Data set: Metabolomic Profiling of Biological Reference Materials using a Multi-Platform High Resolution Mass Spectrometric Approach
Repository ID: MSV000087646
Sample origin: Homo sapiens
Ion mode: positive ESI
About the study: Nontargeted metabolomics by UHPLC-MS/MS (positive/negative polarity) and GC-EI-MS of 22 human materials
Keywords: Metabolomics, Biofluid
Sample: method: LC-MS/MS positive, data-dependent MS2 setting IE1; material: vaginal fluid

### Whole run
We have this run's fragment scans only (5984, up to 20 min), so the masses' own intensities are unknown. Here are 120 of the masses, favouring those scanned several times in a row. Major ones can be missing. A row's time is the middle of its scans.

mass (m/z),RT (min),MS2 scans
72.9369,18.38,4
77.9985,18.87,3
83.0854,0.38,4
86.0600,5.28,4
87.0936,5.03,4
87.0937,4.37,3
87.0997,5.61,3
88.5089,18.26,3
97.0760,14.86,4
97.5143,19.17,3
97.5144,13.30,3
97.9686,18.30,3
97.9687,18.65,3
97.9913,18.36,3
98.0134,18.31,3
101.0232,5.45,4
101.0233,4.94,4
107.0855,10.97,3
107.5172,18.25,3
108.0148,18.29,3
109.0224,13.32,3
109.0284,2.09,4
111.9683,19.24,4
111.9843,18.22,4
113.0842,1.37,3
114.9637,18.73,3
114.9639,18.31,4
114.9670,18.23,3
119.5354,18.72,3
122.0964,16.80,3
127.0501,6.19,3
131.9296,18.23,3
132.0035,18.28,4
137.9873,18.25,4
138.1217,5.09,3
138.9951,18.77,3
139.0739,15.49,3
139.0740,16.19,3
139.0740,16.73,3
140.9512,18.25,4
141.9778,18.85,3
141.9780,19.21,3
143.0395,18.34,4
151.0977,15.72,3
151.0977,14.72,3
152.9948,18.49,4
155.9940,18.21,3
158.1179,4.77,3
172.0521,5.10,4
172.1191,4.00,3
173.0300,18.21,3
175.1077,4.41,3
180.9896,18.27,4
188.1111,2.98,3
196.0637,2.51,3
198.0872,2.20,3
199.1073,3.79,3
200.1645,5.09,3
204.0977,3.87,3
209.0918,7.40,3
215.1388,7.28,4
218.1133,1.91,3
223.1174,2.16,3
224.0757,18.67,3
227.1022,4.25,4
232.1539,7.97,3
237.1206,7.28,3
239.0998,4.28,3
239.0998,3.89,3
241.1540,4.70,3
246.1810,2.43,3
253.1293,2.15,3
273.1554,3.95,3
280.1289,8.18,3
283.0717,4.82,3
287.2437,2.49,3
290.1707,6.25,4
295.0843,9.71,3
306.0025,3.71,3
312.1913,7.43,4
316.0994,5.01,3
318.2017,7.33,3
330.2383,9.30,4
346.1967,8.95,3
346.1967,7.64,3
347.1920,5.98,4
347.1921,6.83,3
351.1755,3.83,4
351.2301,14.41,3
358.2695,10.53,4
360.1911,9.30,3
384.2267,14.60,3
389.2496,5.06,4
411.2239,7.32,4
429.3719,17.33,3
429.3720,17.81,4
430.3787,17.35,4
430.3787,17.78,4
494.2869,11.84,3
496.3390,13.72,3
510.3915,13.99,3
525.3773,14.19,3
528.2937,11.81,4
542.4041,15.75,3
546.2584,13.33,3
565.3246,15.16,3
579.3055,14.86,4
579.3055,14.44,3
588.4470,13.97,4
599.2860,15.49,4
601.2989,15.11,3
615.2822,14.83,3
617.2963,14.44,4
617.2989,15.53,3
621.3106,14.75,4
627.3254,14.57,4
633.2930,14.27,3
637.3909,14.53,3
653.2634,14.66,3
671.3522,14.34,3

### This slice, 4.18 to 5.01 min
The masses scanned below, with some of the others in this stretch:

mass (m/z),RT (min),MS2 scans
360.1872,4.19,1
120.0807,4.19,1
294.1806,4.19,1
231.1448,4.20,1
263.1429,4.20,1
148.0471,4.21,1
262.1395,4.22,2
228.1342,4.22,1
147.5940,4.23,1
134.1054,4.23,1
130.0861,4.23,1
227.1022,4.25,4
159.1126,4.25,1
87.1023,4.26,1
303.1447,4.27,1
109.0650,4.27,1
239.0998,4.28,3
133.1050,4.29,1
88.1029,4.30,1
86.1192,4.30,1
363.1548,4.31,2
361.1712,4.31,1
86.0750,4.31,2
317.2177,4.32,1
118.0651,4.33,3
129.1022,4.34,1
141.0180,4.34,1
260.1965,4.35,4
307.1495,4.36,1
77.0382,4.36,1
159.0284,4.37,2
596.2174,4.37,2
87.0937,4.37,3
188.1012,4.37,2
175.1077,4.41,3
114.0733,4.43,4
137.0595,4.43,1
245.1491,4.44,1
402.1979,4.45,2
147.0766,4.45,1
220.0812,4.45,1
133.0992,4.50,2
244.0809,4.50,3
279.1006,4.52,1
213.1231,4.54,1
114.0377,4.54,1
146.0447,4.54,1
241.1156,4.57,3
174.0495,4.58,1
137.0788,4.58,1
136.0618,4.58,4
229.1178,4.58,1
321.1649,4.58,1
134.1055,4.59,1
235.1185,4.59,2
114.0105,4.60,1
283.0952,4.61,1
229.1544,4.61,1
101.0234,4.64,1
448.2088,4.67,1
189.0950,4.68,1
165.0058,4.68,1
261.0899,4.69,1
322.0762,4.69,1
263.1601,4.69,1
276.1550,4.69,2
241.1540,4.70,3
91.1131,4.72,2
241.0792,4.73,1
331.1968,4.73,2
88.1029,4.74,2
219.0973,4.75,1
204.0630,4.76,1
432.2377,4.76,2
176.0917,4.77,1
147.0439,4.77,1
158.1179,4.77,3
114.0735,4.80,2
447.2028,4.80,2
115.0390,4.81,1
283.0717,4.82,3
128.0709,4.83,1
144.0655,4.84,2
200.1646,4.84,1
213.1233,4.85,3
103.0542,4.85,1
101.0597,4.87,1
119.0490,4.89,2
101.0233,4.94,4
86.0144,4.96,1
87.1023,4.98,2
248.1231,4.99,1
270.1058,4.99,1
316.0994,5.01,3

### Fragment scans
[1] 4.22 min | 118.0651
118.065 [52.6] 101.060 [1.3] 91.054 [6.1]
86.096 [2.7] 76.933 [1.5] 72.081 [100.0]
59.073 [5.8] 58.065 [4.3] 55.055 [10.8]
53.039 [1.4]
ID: Best ion formula, uncertain: C8H8N+.

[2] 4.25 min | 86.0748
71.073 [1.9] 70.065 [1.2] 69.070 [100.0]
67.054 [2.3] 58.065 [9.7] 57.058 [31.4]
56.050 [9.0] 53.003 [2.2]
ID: Not annotated.

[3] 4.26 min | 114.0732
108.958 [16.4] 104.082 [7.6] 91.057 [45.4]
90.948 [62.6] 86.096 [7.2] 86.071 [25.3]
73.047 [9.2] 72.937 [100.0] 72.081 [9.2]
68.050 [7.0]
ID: Unknown.

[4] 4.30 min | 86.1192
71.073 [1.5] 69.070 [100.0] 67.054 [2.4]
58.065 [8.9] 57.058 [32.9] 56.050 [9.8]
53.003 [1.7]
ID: No confident match or formula.

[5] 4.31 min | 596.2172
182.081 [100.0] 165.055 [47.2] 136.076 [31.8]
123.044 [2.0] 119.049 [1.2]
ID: Formula only (level 4): ion C24H38NO16+; adduct uncertain.
Fragment ions:
- m/z 182.081 C9H12NO3+
- m/z 165.055 C9H9O3+

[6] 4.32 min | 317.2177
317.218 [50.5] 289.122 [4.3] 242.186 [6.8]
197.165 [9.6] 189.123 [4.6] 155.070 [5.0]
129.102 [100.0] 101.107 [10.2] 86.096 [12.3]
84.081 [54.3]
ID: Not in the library, but it fragments like H-Lys-Leu-OH (CC(C)CC(NC(=O)C(N)CCCCN)C(=O)O) offset by +57.0215 = +C2H3NO. Likely C14H28N4O4, observed as [M+H]+. The scaffold is a hypothesis.
Fragment ions:
- m/z 317.218 C14H29N4O4+ (precursor)
- m/z 242.186 C12H24N3O2+ loss of C2H5NO2
- m/z 197.165 C11H21N2O+
- m/z 189.123 C8H17N2O3+
- m/z 129.102 C6H13N2O+
- m/z 101.107 C5H13N2+
- m/z 86.096 C5H12N+
- m/z 84.081 C5H10N+

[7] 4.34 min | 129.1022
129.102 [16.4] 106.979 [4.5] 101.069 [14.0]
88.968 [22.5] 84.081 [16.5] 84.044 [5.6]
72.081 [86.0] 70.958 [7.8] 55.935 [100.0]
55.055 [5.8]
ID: Ion formula C6H13N2O+; adduct and structure open. May be an in-source fragment.

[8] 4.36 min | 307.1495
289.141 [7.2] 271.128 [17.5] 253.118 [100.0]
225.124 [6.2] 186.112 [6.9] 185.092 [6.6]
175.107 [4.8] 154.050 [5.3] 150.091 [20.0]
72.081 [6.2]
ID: C12H23N2O7+; most likely C12H22N2O7 as [M+H]+. No structure assigned. Likely class: Carboxylic acids and derivatives.
Fragment ions:
- m/z 271.128 C12H19N2O5+ loss of 2 H2O
- m/z 253.118 C12H17N2O4+ loss of 3 H2O
- m/z 225.124 C11H17N2O3+
- m/z 186.112 C9H16NO3+
- m/z 185.092 C8H13N2O3+
- m/z 175.107 C7H15N2O3+
- m/z 154.050 C7H8NO3+
- m/z 150.091 C9H12NO+
- m/z 72.081 C4H10N+

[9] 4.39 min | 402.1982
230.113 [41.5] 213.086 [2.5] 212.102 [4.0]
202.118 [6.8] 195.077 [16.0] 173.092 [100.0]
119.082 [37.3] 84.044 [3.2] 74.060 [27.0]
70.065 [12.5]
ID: C16H28N5O7+; most likely C16H27N5O7 as [M+H]+. No structure assigned. Likely class: Carboxylic acids and derivatives.
Possible structures for C16H27N5O7 [M+H]+ (probability):
- CC(O)C(N)C(=O)NC(CCC(N)=O)C(=O)N1CCCC1C(=O)NCC(=O)O (in silico) 19%
- not listed 81%
Fragment ions:
- m/z 230.113 C9H16N3O4+
- m/z 202.118 C8H16N3O3+
- m/z 195.077 C9H11N2O3+
- m/z 173.092 C7H13N2O3+
- m/z 119.082 C4H11N2O2+
- m/z 74.060 C3H8NO+
- m/z 70.065 C4H8N+

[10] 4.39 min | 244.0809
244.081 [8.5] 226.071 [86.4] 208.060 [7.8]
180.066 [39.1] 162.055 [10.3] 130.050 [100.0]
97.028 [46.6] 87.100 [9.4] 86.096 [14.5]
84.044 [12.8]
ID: C10H14NO6+; most likely C10H13NO6 as [M+H]+. No structure assigned. Likely class: Carboxylic acids and derivatives.
Fragment ions:
- m/z 244.081 C10H14NO6+ (precursor)
- m/z 226.071 C10H12NO5+ loss of H2O
- m/z 208.060 C10H10NO4+ loss of 2 H2O
- m/z 180.066 C9H10NO3+ loss of CH2O2 + H2O
- m/z 162.055 C9H8NO2+
- m/z 130.050 C5H8NO3+
- m/z 97.028 C5H5O2+
- m/z 84.044 C4H6NO+

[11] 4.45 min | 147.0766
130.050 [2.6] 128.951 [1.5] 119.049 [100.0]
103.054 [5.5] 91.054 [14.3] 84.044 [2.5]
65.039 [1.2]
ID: Ion formula C5H11N2O3+; adduct and structure open. Much of the strong signal is not assigned to this ion.

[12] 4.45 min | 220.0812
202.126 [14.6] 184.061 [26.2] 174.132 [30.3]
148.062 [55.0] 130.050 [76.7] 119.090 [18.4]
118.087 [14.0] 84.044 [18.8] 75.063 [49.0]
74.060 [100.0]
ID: C8H14NO6+; most likely C8H13NO6 as [M+H]+. No structure assigned.
Possible structures for C8H13NO6 [M+H]+ (probability):
- N-lactoylglutamic acid, CC(O)C(=O)NC(CCC(=O)O)C(=O)O 15%
- O-succinyl-homoserine, NC(CCOC(=O)CCC(=O)O)C(=O)O 12%
- 2-(ethoxycarbonylamino)pentanedioic acid, CCOC(=O)NC(CCC(=O)O)C(=O)O 4%
- 2-(3-hydroxypropanoylamino)pentanedioic acid, O=C(O)CCC(NC(=O)CCO)C(=O)O (in silico) 3%
- not listed 66%
Fragment ions:
- m/z 184.061 C8H10NO4+ loss of 2 H2O
- m/z 130.050 C5H8NO3+ loss of C3H6O3
- m/z 118.087 C5H12NO2+
- m/z 84.044 C4H6NO+
- m/z 74.060 C3H8NO+

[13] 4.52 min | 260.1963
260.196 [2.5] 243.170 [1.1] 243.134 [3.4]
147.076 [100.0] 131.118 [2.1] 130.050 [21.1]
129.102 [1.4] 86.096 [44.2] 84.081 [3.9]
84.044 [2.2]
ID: C12H26N3O3+; most likely C12H25N3O3 as [M+H]+. No structure assigned. Likely class: Carboxylic acids and derivatives.
Fragment ions:
- m/z 260.196 C12H26N3O3+ (precursor)
- m/z 147.076 C5H11N2O3+
- m/z 130.050 C5H8NO3+
- m/z 86.096 C5H12N+

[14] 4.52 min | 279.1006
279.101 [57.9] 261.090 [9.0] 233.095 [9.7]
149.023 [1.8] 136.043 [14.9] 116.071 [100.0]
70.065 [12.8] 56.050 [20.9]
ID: C10H19N2O5S+; most likely C10H18N2O5S as [M+H]+. No structure assigned. Likely class: Carboxylic acids and derivatives.
Possible structures for C10H18N2O5S [M+H]+ (probability):
- CS(=O)(=O)CCC(N)C(=O)N1CCCC1C(=O)O (in silico) 19%
- not listed 81%
Fragment ions:
- m/z 279.101 C10H19N2O5S+ (precursor)
- m/z 261.090 C10H17N2O4S+ loss of H2O
- m/z 233.095 C9H17N2O3S+ loss of CH2O2
- m/z 136.043 C4H10NO2S+
- m/z 116.071 C5H10NO2+
- m/z 70.065 C4H8N+
- m/z 56.050 C3H6N+

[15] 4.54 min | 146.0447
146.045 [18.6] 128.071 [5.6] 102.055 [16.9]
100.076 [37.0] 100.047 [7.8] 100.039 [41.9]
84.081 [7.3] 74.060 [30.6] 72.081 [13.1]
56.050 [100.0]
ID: C5H8NO4+; most likely C5H7NO4 as [M+H]+. No structure assigned. Likely class: Carboxylic acids and derivatives.
Possible structures for C5H7NO4 [M+H]+ (probability):
- 5-methyl-2-oxo-1,3-oxazolidine-4-carboxylic acid, CC1OC(=O)NC1C(=O)O 15%
- [(2S,3R)-2-methyl-4-oxooxetan-3-yl]carbamic acid, CC1OC(=O)C1NC(=O)O 7%
- 2-oxo-1,3-oxazinane-4-carboxylic acid, O=C1NC(C(=O)O)CCO1 6%
- not listed 72%
Fragment ions:
- m/z 146.045 C5H8NO4+ (precursor)
- m/z 102.055 C4H8NO2+ loss of CO2
- m/z 100.039 C4H6NO2+ loss of CH2O2
- m/z 74.060 C3H8NO+ loss of C2O3
- m/z 56.050 C3H6N+ loss of C2H2O4

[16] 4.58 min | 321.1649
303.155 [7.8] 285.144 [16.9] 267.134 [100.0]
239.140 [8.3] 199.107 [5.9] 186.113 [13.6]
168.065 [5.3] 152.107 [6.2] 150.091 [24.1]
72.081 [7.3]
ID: C13H25N2O7+; most likely C13H24N2O7 as [M+H]+. No structure assigned.
Fragment ions:
- m/z 303.155 C13H23N2O6+ loss of H2O
- m/z 285.144 C13H21N2O5+ loss of 2 H2O
- m/z 267.134 C13H19N2O4+ loss of 3 H2O
- m/z 239.140 C12H19N2O3+
- m/z 199.107 C9H15N2O3+
- m/z 186.113 C9H16NO3+
- m/z 168.065 C8H10NO3+
- m/z 152.107 C9H14NO+
- m/z 150.091 C9H12NO+
- m/z 72.081 C4H10N+

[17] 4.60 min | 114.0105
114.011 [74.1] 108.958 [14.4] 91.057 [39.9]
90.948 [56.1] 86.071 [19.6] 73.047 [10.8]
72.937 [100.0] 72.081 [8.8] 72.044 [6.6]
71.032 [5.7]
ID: Ion formula C5H5ClN+; adduct and structure open. May be an in-source fragment.

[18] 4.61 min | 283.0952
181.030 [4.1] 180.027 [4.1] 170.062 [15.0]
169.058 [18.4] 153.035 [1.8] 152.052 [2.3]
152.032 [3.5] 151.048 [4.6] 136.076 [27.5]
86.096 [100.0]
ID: Fragments with one fitting formula: 136.076 C8H10NO+, 86.096 C5H12N+. Often a marker: 136.076 (tyrosine immonium), 86.096 (leucine or isoleucine immonium); isomers are possible.

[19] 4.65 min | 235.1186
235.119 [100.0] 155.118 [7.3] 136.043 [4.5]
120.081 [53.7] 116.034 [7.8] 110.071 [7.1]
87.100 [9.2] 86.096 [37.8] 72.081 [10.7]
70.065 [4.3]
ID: Ion formula C11H15N4O2+; adduct and structure open. Likely class: Carboxylic acids and derivatives. A better scan would help confirm this.
Fragment ions:
- m/z 235.119 C11H15N4O2+ (precursor)
- m/z 120.081 C8H10N+
- m/z 110.071 C5H8N3+
- m/z 86.096 C5H12N+
- m/z 72.081 C4H10N+
- m/z 70.065 C4H8N+

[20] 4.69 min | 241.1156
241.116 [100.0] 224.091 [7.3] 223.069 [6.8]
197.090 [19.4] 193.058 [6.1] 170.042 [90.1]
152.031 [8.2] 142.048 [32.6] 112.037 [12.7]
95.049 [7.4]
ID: Ion formula C9H18N2NaO4+; adduct and structure open. This ion alone may not settle the call.
Fragment ions:
- m/z 241.116 C9H18N2NaO4+ (precursor)
- m/z 197.090 C7H14N2NaO3+ loss of C2H4O
- m/z 170.042 C5H9NNaO4+ loss of C4H9N
- m/z 152.031 C5H7NNaO3+ loss of C4H11NO
- m/z 142.048 C4H9NNaO3+ loss of C5H9NO
- m/z 112.037 C3H7NNaO2+
- m/z 95.049 C6H7O+

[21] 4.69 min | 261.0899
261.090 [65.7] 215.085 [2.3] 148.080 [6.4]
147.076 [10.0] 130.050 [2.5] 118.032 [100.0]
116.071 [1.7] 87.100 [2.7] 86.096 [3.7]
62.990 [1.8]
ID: Best ion formula, uncertain: C10H17N2O4S+. This ion alone may not settle the call.
Fragment ions:
- m/z 261.090 C10H17N2O4S+ (precursor)
- m/z 147.076 C5H11N2O3+
- m/z 118.032 C4H8NOS+

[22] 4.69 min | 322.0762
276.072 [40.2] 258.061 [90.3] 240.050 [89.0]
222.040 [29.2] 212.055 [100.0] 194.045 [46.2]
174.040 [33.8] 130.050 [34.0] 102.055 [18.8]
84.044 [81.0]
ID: C11H16NO10+; most likely C11H15NO10 as [M+H]+. No structure assigned. Likely class: Carboxylic acids and derivatives.
Possible structures for C11H15NO10 [M+H]+ (probability):
- O=C(O)CCC(NC(=O)CC(O)(CC(=O)O)C(=O)O)C(=O)O 37%
- O=C(O)CCC(NC(=O)C(O)(CC(=O)O)CC(=O)O)C(=O)O 11%
- NC(CCC(=O)O)C(=O)OC(CC(=O)O)(CC(=O)O)C(=O)O 6%
- not listed 46%
Fragment ions:
- m/z 276.072 C10H14NO8+ loss of CH2O2
- m/z 258.061 C10H12NO7+ loss of CH2O2 + H2O
- m/z 240.050 C10H10NO6+
- m/z 222.040 C10H8NO5+
- m/z 212.055 C9H10NO5+
- m/z 194.045 C9H8NO4+
- m/z 174.040 C6H8NO5+
- m/z 130.050 C5H8NO3+
- m/z 102.055 C4H8NO2+
- m/z 84.044 C4H6NO+

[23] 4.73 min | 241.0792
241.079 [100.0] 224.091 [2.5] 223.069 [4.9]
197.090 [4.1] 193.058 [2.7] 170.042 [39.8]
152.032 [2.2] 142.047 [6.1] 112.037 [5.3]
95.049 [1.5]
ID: C8H14N2NaO5+; most likely C8H14N2O5 as [M+Na]+. No structure assigned. Likely class: Carboxylic acids and derivatives.
Possible structures for C8H14N2O5 [M+Na]+ (probability):
- Alanine glutamate, CC(N)C(=O)NC(CCC(=O)O)C(=O)O 25%
- r-glutamyl alanine, CC(NC(=O)C(N)CCC(=O)O)C(=O)O 24%
- CC(NC(=O)CCC(N)C(=O)O)C(=O)O 5%
- not listed 46%
Fragment ions:
- m/z 241.079 C8H14N2NaO5+ (precursor)
- m/z 223.069 C8H12N2NaO4+ loss of H2O
- m/z 197.090 C7H14N2NaO3+ loss of CO2
- m/z 193.058 C7H10N2NaO3+ loss of CH4O2
- m/z 170.042 C5H9NNaO4+ loss of C3H5NO
- m/z 152.032 C5H7NNaO3+ loss of C3H7NO2
- m/z 142.047 C4H9NNaO3+ loss of C4H5NO2
- m/z 112.037 C3H7NNaO2+

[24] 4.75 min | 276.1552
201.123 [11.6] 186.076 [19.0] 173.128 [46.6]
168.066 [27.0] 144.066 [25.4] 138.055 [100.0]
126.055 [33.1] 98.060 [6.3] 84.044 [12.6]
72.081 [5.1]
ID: C11H22N3O5+; most likely C11H21N3O5 as [M+H]+. No structure assigned.
Fragment ions:
- m/z 201.123 C9H17N2O3+ loss of C2H5NO2
- m/z 186.076 C8H12NO4+ loss of C3H10N2O
- m/z 173.128 C8H17N2O2+
- m/z 168.066 C8H10NO3+
- m/z 144.066 C6H10NO3+
- m/z 138.055 C7H8NO2+
- m/z 126.055 C6H8NO2+
- m/z 98.060 C5H8NO+
- m/z 84.044 C4H6NO+
- m/z 72.081 C4H10N+

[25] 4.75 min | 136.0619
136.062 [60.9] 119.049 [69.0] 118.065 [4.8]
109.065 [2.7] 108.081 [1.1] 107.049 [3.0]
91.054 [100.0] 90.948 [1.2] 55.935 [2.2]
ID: Ion formula C5H6N5+; adduct and structure open.

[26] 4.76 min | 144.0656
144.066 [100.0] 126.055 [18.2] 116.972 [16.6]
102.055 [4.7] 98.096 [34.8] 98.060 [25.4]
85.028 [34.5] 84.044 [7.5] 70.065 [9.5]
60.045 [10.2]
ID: Ion formula C6H10NO3+; adduct and structure open.
Fragment ions:
- m/z 144.066 C6H10NO3+ (precursor)
- m/z 126.055 C6H8NO2+ loss of H2O
- m/z 102.055 C4H8NO2+ loss of C2H2O
- m/z 98.060 C5H8NO+ loss of CH2O2
- m/z 85.028 C4H5O2+ loss of C2H5NO
- m/z 84.044 C4H6NO+ loss of C2H4O2
- m/z 70.065 C4H8N+ loss of C2H2O3
- m/z 60.045 C2H6NO+ loss of C4H4O2

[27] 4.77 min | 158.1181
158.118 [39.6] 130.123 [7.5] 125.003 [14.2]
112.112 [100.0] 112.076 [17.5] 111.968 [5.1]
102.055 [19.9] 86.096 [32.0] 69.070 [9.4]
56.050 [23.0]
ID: C8H16NO2+; most likely C8H15NO2 as [M+H]+. No structure assigned.
Possible structures for C8H15NO2 [M+H]+ (probability):
- 2-(ethenylamino)-4-methylpentanoic acid, C=CNC(CC(C)C)C(=O)O 12%
- 2-methyl-4-(2-methylpropyl)-1,3-oxazolidin-5-one, CC(C)CC1NC(C)OC1=O 4%
- not listed 84%
Fragment ions:
- m/z 158.118 C8H16NO2+ (precursor)
- m/z 130.123 C7H16NO+ loss of CO
- m/z 112.112 C7H14N+ loss of CH2O2
- m/z 112.076 C6H10NO+ loss of C2H6O
- m/z 102.055 C4H8NO2+ loss of C4H8
- m/z 86.096 C5H12N+ loss of C3H4O2
- m/z 69.070 C5H9+ loss of C3H7NO2
- m/z 56.050 C3H6N+

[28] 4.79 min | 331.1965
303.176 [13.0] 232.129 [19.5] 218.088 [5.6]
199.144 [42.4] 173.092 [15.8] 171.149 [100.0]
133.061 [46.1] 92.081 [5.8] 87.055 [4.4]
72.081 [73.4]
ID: [M+H]+ of C14H26N4O5; a weak lead is Val-Val-Asn, CC(C)C(N)C(=O)NC(C(=O)NC(CC(N)=O)C(=O)O)C(C)C or something close to it.
Possible structures for C14H26N4O5 [M+H]+ (probability):
- Val-Val-Asn, CC(C)C(N)C(=O)NC(C(=O)NC(CC(N)=O)C(=O)O)C(C)C 35%
- not listed 65%
Fragment ions:
- m/z 232.129 C9H18N3O4+ loss of C5H9NO
- m/z 199.144 C10H19N2O2+
- m/z 173.092 C7H13N2O3+
- m/z 171.149 C9H19N2O+
- m/z 133.061 C4H9N2O3+
- m/z 87.055 C3H7N2O+
- m/z 72.081 C4H10N+

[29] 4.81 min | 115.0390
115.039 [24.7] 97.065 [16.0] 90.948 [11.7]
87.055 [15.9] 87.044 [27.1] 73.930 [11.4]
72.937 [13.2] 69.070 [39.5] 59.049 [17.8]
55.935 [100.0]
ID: C5H7O3+; most likely C5H6O3 as [M+H]+. No structure assigned. Much of the strong signal is not assigned to this ion.

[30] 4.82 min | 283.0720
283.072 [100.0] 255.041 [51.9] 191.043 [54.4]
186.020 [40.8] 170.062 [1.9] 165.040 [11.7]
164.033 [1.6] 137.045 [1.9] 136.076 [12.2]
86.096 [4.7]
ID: Ranked ion formulas (unconfirmed): C10H16N2NaO4S+, score 0.08. Neutral losses: C2H4 to 255.041.

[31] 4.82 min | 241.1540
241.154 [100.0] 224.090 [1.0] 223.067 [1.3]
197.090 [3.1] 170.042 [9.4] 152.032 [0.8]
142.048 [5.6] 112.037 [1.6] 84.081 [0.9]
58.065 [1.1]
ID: Best ion formula, uncertain: C12H21N2O3+. This spectrum alone may not be enough to confirm it.

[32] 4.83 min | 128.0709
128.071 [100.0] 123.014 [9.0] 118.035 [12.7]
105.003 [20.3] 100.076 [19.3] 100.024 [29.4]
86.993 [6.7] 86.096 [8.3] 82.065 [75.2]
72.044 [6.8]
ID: Best ion formula, uncertain: C6H10NO2+.
Fragment ions:
- m/z 128.071 C6H10NO2+ (precursor)
- m/z 100.076 C5H10NO+ loss of CO
- m/z 82.065 C5H8N+ loss of CH2O2
- m/z 72.044 C3H6NO+ loss of C3H4O

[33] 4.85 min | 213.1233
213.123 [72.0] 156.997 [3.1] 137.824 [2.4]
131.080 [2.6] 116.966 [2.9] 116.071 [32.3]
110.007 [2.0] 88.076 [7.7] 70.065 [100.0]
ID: [M+H]+ of C10H16N2O3; a weak lead is Pro-Pro, O=C(O)C1CCCN1C(=O)C1CCCN1 or something close to it. Likely class: Carboxylic acids and derivatives.
Fragment ions:
- m/z 213.123 C10H17N2O3+ (precursor)
- m/z 116.071 C5H10NO2+ loss of C5H7NO
- m/z 88.076 C4H10NO+
- m/z 70.065 C4H8N+

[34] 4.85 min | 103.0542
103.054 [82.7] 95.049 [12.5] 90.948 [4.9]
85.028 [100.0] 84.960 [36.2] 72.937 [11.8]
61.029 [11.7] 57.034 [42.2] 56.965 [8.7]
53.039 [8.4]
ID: Ion formula C8H7+; adduct and structure open. This ion alone may not settle the call.

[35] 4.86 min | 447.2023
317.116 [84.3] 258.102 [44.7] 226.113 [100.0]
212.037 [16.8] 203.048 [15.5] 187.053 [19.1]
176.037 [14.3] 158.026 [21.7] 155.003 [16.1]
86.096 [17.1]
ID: Probably not a sample metabolite as such: iron adduct ion, FeC18H37N3O6+.

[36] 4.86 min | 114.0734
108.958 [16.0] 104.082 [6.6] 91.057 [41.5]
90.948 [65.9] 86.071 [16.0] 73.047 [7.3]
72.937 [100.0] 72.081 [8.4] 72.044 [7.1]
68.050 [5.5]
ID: Not annotated.

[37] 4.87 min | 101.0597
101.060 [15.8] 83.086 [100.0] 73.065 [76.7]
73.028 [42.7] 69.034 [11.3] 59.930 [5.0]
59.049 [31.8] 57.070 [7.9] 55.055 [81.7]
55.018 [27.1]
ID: C5H9O2+; most likely C5H8O2 as [M+H]+. No structure assigned.
Possible structures (probability):
- Ethyl lactate, CCOC(=O)C(C)O as [M+H-H2O]+ 6%
- Cyclobutanecarboxylic acid, O=C(O)C1CCC1 as [M+H]+ 5%
- Ethyl acrylate, C=CC(=O)OCC as [M+H]+ 4%
- not listed 85%
Fragment ions:
- m/z 101.060 C5H9O2+ (precursor)
- m/z 73.065 C4H9O+ loss of CO
- m/z 73.028 C3H5O2+ loss of C2H4
- m/z 69.034 C4H5O+ loss of CH4O
- m/z 59.049 C3H7O+ loss of C2H2O
- m/z 57.070 C4H9+ loss of CO2
- m/z 55.055 C4H7+ loss of CH2O2
- m/z 55.018 C3H3O+ loss of C2H6O

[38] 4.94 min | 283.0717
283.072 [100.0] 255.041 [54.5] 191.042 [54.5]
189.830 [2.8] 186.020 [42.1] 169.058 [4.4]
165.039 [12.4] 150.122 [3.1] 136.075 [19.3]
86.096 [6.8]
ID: Neutral losses: C2H4 to 255.041.

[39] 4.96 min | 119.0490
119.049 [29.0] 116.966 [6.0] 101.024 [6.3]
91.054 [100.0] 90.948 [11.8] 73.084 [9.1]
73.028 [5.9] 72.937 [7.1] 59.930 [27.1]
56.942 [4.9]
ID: Ion formula C8H7O+; adduct and structure open.
Fragment ions:
- m/z 119.049 C8H7O+ (precursor)
- m/z 91.054 C7H7+ loss of CO

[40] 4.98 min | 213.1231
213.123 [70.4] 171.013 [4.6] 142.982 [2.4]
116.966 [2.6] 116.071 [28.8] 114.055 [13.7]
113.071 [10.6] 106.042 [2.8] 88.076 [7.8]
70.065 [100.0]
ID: C10H17N2O3+; most likely C10H16N2O3 as [M+H]+. No structure assigned. Likely class: Carboxylic acids and derivatives.
Possible structures for C10H16N2O3 [M+H]+ (probability):
- Pro-Pro, O=C(O)C1CCCN1C(=O)C1CCCN1 58%
- not listed 42%
Fragment ions:
- m/z 213.123 C10H17N2O3+ (precursor)
- m/z 116.071 C5H10NO2+ loss of C5H7NO
- m/z 114.055 C5H8NO2+ loss of C5H9NO
- m/z 113.071 C5H9N2O+
- m/z 88.076 C4H10NO+
- m/z 70.065 C4H8N+

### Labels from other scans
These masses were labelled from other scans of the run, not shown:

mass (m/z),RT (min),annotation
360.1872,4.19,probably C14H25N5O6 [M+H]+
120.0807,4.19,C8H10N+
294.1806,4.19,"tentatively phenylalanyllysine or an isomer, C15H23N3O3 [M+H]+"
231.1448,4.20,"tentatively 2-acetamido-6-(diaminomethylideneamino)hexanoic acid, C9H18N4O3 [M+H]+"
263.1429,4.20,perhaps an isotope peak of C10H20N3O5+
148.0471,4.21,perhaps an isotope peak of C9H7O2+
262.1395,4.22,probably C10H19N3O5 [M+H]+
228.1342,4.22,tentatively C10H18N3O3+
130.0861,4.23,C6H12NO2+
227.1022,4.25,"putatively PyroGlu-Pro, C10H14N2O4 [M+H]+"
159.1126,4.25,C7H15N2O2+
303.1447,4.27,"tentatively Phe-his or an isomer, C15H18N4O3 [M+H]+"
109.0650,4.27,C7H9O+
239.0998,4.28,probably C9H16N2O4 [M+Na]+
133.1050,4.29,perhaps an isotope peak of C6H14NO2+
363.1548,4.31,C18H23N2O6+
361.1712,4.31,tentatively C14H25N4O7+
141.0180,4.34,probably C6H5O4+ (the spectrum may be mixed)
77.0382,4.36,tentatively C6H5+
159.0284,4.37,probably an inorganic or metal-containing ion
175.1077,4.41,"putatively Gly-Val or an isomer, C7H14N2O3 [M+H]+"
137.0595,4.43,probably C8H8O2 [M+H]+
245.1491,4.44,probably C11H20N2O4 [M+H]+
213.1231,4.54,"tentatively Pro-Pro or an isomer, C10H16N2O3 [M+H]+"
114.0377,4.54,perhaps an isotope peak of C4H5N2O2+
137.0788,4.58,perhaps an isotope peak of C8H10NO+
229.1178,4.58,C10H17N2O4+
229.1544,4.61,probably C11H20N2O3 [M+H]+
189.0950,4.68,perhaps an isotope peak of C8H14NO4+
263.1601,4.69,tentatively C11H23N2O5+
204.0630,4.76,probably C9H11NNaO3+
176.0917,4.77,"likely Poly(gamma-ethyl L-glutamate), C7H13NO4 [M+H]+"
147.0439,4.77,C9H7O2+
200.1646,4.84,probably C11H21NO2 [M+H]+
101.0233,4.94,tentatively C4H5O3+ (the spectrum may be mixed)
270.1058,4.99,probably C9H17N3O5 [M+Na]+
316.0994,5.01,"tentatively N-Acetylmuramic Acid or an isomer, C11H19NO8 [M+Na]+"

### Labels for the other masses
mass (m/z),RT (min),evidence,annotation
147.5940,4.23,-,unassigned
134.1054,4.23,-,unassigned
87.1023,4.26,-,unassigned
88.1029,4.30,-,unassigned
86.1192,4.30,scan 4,unassigned
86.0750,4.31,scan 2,unassigned
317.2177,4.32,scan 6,probably C14H28N4O4 [M+H]+
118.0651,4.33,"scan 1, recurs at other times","tentatively C8H8N+ (perhaps background, or a peak's tail)"
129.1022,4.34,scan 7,probably C6H13N2O+
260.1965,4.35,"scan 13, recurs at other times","probably C12H25N3O3 [M+H]+ (perhaps background, or a peak's tail)"
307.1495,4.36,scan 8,probably C12H22N2O7 [M+H]+
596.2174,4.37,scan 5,C24H38NO16+
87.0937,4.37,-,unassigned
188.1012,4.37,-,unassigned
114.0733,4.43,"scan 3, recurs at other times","unassigned (perhaps background, or a peak's tail)"
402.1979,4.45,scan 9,probably C16H27N5O7 [M+H]+
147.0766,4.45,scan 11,probably C5H11N2O3+ (the spectrum may be mixed)
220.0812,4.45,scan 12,probably C8H13NO6 [M+H]+
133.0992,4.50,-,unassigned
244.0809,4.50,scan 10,probably C10H13NO6 [M+H]+
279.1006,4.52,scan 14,probably C10H18N2O5S [M+H]+
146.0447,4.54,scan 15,probably C5H7NO4 [M+H]+
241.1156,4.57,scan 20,probably C9H18N2NaO4+
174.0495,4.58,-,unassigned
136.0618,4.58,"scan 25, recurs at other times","probably C5H6N5+ (perhaps background, or a peak's tail)"
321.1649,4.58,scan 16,probably C13H24N2O7 [M+H]+
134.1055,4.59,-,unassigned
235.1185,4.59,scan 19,probably C11H15N4O2+
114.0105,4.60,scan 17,probably C5H5ClN+
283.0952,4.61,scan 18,unassigned
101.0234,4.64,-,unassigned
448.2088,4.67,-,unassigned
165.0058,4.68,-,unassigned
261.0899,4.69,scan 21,tentatively C10H17N2O4S+
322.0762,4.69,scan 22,probably C11H15NO10 [M+H]+
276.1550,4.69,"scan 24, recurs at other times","probably C11H21N3O5 [M+H]+ (perhaps background, or a peak's tail)"
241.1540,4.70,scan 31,tentatively C12H21N2O3+
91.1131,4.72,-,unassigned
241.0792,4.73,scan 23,probably C8H14N2O5 [M+Na]+
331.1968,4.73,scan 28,"tentatively Val-Val-Asn or an isomer, C14H26N4O5 [M+H]+"
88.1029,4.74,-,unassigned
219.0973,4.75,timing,probably [M+H]+ of the molecule that gives 241.0792 (C8H14N2O5)
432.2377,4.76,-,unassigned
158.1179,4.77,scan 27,probably C8H15NO2 [M+H]+
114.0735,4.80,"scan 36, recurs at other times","unassigned (perhaps background, or a peak's tail)"
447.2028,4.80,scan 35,probably an iron adduct ion
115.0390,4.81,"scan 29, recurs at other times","probably C5H6O3 [M+H]+ (the spectrum may be mixed) (perhaps background, or a peak's tail)"
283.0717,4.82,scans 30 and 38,unassigned
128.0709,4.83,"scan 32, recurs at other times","tentatively C6H10NO2+ (perhaps background, or a peak's tail)"
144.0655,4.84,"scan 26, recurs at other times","C6H10NO3+ (perhaps background, or a peak's tail)"
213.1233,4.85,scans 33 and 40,"tentatively Pro-Pro or an isomer, C10H16N2O3 [M+H]+"
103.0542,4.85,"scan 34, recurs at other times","probably C8H7+ (perhaps background, or a peak's tail)"
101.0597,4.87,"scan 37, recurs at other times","probably C5H8O2 [M+H]+ (perhaps background, or a peak's tail)"
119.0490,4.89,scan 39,C8H7O+
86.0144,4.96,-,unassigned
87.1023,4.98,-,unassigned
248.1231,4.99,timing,probably [M+H]+ of the molecule that gives 270.1058 (C9H17N3O5)

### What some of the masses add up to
- At 4.73 min, 2 masses probably come from one molecule, C8H14N2O5: 241.0792 [M+Na]+ and 219.0973 [M+H]+.
- At 4.99 min, 2 masses probably come from one molecule, C9H17N3O5: 270.1058 [M+Na]+ and 248.1231 [M+H]+.